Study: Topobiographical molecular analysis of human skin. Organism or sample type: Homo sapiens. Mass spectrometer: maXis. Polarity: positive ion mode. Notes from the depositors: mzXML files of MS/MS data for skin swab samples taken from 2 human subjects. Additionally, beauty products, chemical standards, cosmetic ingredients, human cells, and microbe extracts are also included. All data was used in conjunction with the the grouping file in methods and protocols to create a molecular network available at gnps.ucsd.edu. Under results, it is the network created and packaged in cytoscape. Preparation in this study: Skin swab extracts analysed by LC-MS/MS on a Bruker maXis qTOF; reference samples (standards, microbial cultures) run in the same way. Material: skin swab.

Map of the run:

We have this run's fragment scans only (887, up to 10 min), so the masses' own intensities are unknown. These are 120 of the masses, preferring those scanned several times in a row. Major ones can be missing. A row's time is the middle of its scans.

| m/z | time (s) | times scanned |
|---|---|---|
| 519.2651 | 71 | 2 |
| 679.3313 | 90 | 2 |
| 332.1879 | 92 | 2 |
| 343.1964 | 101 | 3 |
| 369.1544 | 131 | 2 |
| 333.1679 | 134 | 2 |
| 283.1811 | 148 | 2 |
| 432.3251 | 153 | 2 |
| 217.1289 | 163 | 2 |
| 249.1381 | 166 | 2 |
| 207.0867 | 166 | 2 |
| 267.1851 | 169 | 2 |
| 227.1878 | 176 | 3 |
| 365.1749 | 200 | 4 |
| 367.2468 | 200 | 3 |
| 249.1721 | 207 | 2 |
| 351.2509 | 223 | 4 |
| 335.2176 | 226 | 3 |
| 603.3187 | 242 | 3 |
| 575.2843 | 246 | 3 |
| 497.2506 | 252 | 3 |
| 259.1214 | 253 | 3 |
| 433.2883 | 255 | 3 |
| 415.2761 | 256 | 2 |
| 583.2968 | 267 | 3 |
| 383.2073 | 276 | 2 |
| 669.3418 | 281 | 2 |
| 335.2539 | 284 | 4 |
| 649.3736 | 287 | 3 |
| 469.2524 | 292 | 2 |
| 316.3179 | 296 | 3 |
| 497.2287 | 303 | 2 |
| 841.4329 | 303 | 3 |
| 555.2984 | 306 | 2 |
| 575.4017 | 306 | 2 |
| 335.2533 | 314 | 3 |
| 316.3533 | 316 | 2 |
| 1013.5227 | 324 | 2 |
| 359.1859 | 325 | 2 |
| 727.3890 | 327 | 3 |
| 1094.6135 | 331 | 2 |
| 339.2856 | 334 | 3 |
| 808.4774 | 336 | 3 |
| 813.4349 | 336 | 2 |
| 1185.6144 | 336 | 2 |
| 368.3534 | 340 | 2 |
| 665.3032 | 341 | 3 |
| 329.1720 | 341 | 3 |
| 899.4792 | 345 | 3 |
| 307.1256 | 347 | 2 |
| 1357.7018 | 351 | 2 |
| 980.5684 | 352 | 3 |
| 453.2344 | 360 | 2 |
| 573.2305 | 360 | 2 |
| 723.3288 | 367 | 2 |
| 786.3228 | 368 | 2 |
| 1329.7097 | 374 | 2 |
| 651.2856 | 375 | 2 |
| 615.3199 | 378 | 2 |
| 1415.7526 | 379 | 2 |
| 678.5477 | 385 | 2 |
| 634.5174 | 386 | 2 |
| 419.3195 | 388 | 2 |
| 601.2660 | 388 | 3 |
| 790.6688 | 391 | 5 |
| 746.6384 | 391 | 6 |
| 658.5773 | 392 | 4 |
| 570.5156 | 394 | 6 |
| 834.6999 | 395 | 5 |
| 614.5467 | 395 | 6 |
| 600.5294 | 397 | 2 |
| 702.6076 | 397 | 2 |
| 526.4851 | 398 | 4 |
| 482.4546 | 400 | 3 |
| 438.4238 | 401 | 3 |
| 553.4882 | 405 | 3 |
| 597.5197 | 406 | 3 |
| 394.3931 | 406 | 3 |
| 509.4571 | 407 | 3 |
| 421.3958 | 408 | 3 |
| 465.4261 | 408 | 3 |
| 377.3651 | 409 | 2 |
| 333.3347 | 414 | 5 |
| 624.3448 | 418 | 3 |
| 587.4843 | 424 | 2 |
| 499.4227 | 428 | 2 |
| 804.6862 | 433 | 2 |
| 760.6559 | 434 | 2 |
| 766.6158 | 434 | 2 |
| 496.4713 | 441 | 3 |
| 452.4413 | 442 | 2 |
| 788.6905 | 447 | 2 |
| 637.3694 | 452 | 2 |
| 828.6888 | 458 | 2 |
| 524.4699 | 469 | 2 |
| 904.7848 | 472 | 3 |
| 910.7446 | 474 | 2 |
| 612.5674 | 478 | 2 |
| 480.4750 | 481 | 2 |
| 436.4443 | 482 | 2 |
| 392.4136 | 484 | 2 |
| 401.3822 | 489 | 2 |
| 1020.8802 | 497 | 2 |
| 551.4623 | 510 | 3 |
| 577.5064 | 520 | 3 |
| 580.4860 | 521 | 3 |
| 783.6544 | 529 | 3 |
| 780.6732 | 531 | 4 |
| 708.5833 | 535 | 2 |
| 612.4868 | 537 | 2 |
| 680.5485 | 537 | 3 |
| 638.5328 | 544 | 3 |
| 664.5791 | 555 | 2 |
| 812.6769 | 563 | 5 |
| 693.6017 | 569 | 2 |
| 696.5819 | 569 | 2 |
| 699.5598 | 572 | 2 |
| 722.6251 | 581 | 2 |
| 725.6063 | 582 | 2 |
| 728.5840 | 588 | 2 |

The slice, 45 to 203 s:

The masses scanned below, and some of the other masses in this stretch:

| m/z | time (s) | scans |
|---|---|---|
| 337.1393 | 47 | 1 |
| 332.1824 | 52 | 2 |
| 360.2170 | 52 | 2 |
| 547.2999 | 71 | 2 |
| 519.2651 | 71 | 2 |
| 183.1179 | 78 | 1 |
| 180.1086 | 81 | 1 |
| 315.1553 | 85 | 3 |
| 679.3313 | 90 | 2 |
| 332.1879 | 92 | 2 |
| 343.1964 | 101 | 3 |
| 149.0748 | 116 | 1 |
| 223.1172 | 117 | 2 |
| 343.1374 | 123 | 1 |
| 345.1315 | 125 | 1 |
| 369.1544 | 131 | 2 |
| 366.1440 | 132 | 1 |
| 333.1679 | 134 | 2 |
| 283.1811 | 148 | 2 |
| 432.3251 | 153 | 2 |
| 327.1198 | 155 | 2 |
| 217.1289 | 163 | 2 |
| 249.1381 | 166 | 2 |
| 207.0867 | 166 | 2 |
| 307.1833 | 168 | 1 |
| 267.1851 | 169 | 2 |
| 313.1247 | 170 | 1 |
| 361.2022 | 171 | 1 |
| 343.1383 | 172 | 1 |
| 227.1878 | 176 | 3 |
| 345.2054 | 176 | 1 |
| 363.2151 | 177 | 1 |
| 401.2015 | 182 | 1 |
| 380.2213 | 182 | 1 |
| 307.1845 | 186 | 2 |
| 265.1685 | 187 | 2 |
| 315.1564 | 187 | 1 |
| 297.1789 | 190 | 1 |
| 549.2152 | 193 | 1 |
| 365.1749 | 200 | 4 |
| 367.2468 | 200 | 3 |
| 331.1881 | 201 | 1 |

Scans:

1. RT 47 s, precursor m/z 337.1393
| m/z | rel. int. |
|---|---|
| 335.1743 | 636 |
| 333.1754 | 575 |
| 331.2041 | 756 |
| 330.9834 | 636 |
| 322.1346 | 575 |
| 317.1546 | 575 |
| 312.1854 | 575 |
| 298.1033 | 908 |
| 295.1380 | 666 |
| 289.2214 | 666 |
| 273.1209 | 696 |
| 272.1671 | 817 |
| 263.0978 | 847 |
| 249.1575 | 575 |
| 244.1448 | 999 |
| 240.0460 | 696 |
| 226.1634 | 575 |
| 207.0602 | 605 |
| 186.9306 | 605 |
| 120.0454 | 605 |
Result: Ion formula probably C19H22NaO4+. This ion alone may not settle the call.

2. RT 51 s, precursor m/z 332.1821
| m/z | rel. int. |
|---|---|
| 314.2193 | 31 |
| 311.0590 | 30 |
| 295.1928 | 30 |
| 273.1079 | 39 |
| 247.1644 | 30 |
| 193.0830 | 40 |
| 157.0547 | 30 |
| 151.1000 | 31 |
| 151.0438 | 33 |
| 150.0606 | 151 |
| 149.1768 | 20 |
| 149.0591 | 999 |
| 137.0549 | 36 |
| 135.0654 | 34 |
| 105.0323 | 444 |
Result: Ion formula probably C19H26NO4+. This scan alone may not settle the call. Estimated probability 0.63.

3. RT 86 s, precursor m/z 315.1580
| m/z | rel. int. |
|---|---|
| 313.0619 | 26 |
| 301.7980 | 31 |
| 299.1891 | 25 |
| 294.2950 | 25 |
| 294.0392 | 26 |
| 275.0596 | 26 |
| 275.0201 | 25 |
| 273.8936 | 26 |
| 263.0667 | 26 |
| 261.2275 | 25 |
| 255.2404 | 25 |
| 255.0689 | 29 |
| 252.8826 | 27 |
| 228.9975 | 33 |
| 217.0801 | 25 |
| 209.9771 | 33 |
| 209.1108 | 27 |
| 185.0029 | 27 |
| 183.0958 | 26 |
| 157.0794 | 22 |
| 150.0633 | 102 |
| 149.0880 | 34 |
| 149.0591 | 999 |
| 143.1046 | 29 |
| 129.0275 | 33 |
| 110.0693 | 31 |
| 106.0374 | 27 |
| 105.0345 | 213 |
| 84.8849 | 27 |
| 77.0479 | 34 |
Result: Ion formula probably C19H23O4+. This scan alone may not settle the call. Estimated probability 0.63.
Chance of each structure for C19H22O4 [M+H]+:
  2-(4-butoxyphenoxy)ethyl benzoate, CCCCOc1ccc(OCCOC(=O)c2ccccc2)cc1 (8%)
  2-[1-(4-ethylphenoxy)ethoxy]ethyl benzoate, CCc1ccc(OC(C)OCCOC(=O)c2ccccc2)cc1 (3%)
  2-[2-(1-phenylethoxy)ethoxy]ethyl benzoate, CC(OCCOCCOC(=O)c1ccccc1)c1ccccc1 (3%)
  other (86%)

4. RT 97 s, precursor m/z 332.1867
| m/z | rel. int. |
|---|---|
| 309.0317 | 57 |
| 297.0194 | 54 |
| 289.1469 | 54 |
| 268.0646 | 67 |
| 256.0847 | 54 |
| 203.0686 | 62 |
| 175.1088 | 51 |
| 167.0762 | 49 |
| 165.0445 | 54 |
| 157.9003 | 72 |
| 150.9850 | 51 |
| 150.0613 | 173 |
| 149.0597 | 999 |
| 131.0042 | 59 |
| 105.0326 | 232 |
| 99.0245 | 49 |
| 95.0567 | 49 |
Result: Ion formula probably C19H26NO4+. This scan alone may not settle the call. Estimated probability 0.67.

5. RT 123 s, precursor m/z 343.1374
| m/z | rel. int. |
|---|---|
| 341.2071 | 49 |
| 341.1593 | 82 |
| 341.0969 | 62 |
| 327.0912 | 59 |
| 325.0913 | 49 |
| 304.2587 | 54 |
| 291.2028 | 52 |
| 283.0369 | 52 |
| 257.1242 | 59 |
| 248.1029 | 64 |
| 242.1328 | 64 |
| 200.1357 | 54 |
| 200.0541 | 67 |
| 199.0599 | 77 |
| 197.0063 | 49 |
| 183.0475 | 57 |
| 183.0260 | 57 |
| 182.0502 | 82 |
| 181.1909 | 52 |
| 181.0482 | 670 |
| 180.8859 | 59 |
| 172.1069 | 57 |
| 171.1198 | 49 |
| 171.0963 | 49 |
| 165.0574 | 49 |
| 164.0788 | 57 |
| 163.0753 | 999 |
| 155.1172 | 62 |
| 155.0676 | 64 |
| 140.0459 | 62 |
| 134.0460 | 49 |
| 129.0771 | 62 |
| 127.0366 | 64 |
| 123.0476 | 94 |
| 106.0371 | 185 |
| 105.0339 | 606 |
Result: Ion formula probably C16H23O8+. This ion alone may not settle the call. Estimated probability 0.63.

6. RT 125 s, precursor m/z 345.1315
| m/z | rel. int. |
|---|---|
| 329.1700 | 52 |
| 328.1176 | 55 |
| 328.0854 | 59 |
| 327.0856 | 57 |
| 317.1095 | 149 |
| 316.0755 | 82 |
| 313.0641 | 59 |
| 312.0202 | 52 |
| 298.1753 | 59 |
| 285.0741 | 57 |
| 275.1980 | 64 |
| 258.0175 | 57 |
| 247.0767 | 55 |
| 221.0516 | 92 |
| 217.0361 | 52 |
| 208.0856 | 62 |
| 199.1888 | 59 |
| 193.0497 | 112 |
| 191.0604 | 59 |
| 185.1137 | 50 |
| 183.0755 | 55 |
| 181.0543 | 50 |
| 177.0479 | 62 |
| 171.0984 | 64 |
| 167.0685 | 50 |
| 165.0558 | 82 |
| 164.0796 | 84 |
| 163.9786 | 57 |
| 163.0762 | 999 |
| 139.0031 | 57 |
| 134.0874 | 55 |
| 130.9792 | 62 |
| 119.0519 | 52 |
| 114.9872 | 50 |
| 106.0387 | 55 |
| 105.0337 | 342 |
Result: Ion formula probably C19H21O6+. Estimated probability 0.58.

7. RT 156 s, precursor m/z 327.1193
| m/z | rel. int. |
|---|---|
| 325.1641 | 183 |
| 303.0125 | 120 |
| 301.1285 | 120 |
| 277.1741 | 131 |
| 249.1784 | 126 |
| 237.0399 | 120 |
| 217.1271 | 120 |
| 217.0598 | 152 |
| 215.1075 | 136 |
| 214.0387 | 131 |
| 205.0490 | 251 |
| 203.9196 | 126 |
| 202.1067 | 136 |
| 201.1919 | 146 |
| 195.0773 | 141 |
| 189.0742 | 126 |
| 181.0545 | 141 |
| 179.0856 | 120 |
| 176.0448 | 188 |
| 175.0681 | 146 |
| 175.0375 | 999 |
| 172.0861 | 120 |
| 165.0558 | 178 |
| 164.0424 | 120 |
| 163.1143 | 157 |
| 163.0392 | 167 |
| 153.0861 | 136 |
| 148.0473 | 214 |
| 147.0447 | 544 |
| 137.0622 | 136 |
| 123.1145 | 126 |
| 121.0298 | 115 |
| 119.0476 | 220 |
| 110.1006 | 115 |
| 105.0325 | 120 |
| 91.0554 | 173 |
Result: Ion formula probably C19H19O5+. This scan alone may not settle the call. Estimated probability 0.73.

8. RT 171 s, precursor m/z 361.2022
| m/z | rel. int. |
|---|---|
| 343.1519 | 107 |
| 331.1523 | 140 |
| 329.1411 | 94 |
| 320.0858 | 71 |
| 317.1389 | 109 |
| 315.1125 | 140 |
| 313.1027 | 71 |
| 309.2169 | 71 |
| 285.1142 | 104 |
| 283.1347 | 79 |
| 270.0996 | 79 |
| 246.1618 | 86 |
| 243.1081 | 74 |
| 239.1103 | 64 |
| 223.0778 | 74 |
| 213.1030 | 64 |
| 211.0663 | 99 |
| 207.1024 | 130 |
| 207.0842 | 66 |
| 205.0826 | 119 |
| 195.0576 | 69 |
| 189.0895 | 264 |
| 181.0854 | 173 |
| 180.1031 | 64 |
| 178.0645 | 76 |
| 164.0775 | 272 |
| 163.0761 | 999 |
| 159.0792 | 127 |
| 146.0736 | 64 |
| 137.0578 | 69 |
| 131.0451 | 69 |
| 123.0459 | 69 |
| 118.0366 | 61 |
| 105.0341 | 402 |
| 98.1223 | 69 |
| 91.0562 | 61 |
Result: Ion formula probably C21H29O5+. Estimated probability 0.60.

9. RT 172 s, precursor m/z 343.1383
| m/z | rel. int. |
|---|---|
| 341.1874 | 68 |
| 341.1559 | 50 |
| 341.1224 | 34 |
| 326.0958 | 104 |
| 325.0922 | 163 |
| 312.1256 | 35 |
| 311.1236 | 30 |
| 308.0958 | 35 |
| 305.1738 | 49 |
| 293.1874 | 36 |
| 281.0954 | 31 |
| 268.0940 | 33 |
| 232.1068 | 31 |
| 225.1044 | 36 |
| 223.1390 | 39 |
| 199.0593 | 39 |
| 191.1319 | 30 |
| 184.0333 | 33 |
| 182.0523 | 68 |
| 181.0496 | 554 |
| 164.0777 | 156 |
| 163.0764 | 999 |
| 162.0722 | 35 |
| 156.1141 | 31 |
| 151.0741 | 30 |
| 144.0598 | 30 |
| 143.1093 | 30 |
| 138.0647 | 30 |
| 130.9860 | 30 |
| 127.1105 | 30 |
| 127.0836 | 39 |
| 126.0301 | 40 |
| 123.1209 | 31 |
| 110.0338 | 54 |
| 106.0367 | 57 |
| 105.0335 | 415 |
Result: Ion formula probably C17H19N4O4+. This scan alone may not settle the call.

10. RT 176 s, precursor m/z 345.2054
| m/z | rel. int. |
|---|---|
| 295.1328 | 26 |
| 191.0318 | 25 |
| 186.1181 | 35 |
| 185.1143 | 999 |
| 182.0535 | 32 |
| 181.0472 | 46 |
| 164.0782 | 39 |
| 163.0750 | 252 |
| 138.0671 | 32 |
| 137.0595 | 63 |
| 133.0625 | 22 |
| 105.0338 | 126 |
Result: Ion formula probably C21H29O4+. This ion alone may not settle the call. Estimated probability 0.58.

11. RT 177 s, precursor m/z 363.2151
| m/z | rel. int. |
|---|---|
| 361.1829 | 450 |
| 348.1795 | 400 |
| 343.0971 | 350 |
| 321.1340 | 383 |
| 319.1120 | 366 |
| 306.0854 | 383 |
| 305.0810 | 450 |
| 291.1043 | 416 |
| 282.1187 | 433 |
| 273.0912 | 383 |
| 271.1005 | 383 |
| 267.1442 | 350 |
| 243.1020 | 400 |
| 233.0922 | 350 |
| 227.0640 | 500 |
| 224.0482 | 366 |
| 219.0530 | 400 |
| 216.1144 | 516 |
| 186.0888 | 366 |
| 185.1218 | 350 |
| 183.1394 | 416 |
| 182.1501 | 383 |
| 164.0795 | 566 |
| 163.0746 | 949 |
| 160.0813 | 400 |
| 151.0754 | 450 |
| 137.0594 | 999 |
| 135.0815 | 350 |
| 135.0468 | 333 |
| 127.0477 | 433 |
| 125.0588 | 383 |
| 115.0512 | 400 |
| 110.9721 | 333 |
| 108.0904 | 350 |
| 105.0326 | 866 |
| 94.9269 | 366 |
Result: Ion formula probably C21H31O5+. This scan alone may not settle the call. Much of the strong signal is not assigned to this ion.

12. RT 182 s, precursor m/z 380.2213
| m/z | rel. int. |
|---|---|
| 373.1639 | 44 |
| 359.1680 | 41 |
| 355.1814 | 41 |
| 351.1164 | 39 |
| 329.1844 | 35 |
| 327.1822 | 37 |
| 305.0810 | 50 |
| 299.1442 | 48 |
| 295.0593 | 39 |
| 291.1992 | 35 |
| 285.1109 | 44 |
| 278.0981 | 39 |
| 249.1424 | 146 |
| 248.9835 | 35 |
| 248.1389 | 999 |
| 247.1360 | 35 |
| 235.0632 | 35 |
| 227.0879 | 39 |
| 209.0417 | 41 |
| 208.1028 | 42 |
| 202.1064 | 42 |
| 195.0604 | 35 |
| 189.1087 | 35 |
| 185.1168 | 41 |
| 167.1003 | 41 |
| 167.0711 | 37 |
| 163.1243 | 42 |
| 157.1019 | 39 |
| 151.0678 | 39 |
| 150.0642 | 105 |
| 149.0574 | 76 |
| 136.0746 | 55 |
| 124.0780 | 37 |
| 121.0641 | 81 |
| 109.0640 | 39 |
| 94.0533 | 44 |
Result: Ion formula probably C19H30N3O5+. This scan alone may not settle the call. Estimated probability 0.77.

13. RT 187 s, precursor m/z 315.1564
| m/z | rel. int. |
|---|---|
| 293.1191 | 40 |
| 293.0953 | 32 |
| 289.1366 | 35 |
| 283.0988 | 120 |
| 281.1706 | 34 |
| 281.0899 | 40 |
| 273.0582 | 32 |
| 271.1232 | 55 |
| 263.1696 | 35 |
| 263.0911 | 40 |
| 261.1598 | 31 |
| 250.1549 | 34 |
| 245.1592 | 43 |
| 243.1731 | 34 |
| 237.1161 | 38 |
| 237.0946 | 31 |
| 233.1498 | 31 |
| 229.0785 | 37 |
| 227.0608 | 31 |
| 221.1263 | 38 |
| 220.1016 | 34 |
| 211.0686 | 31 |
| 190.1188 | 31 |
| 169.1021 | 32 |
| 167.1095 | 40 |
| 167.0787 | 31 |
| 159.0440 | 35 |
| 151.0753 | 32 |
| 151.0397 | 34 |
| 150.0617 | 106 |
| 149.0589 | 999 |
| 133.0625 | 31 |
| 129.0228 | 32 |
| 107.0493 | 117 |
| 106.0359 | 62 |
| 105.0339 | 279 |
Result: [M+H]+ of C19H22O4; probably Platyphyllonol, O=C(CCc1ccc(O)cc1)CC(O)CCc1ccc(O)cc1 or a near isomer. This scan alone may not settle the call. Estimated probability 0.72.
Chance of each structure for C19H22O4 [M+H]+:
  Platyphyllonol, O=C(CCc1ccc(O)cc1)CC(O)CCc1ccc(O)cc1 (30%)
  other (70%)

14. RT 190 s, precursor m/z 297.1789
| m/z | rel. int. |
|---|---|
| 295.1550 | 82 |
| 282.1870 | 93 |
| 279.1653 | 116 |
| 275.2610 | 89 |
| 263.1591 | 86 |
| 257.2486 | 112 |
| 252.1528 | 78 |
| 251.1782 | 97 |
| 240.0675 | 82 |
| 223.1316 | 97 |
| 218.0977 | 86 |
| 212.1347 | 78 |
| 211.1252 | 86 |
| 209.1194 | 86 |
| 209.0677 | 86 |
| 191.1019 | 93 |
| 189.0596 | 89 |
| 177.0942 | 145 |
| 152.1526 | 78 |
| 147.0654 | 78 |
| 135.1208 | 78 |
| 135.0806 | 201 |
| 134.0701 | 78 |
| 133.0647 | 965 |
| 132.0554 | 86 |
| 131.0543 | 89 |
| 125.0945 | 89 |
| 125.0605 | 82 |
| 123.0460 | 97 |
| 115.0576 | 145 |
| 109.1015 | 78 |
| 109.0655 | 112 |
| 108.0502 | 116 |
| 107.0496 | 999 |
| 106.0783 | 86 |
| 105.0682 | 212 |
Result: Ion formula probably C15H25N2O4+. Estimated probability 0.59.

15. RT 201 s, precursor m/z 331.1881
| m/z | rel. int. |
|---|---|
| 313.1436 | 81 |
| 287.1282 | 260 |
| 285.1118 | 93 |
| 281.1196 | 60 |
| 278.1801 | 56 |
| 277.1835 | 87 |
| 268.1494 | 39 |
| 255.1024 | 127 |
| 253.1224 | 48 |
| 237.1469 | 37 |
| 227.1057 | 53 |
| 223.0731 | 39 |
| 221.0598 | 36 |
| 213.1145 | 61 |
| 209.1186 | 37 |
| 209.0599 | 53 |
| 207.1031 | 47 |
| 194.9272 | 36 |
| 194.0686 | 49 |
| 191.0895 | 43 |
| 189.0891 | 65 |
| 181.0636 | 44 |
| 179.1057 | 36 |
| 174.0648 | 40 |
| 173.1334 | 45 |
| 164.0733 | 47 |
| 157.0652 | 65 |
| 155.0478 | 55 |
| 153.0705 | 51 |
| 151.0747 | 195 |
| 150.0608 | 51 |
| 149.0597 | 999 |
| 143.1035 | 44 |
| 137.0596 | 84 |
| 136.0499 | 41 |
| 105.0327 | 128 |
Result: Ion formula probably C20H27O4+. This scan alone may not settle the call. Estimated probability 0.67.

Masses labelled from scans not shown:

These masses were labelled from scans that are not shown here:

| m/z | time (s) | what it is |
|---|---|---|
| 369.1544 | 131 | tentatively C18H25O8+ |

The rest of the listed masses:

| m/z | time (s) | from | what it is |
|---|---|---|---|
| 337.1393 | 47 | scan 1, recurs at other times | tentatively C19H22NaO4+ (perhaps background, or a peak's tail) |
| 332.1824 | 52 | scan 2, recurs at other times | tentatively C19H26NO4+ (perhaps background, or a peak's tail) |
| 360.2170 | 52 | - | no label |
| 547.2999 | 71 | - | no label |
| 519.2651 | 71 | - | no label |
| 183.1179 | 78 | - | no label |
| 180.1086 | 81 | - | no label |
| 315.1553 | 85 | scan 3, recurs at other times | tentatively C19H23O4+ (perhaps background, or a peak's tail) |
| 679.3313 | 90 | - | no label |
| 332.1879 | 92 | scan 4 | tentatively C19H26NO4+ |
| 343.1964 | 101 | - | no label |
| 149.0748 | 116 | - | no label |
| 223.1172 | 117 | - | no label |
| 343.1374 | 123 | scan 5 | tentatively C16H23O8+ |
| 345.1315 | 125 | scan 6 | tentatively C19H21O6+ |
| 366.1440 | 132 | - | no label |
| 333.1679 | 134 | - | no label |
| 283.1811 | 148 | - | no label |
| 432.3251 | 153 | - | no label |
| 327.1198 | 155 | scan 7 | tentatively C19H19O5+ |
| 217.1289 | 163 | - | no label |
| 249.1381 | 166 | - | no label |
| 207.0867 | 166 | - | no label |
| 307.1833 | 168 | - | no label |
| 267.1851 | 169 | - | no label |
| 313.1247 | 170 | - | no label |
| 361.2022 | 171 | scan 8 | tentatively C21H29O5+ |
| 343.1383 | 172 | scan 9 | tentatively C17H19N4O4+ |
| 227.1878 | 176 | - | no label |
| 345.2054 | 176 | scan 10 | tentatively C21H29O4+ |
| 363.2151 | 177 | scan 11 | tentatively C21H31O5+ (the spectrum may be mixed) |
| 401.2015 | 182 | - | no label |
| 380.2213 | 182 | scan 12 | tentatively C19H30N3O5+ |
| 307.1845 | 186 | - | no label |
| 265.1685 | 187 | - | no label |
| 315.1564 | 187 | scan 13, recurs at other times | likely Platyphyllonol or an isomer, C19H22O4 [M+H]+ (perhaps background, or a peak's tail) |
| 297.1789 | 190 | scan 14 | tentatively C15H25N2O4+ |
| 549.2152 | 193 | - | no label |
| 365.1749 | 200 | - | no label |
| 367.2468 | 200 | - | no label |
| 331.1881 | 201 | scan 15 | tentatively C20H27O4+ |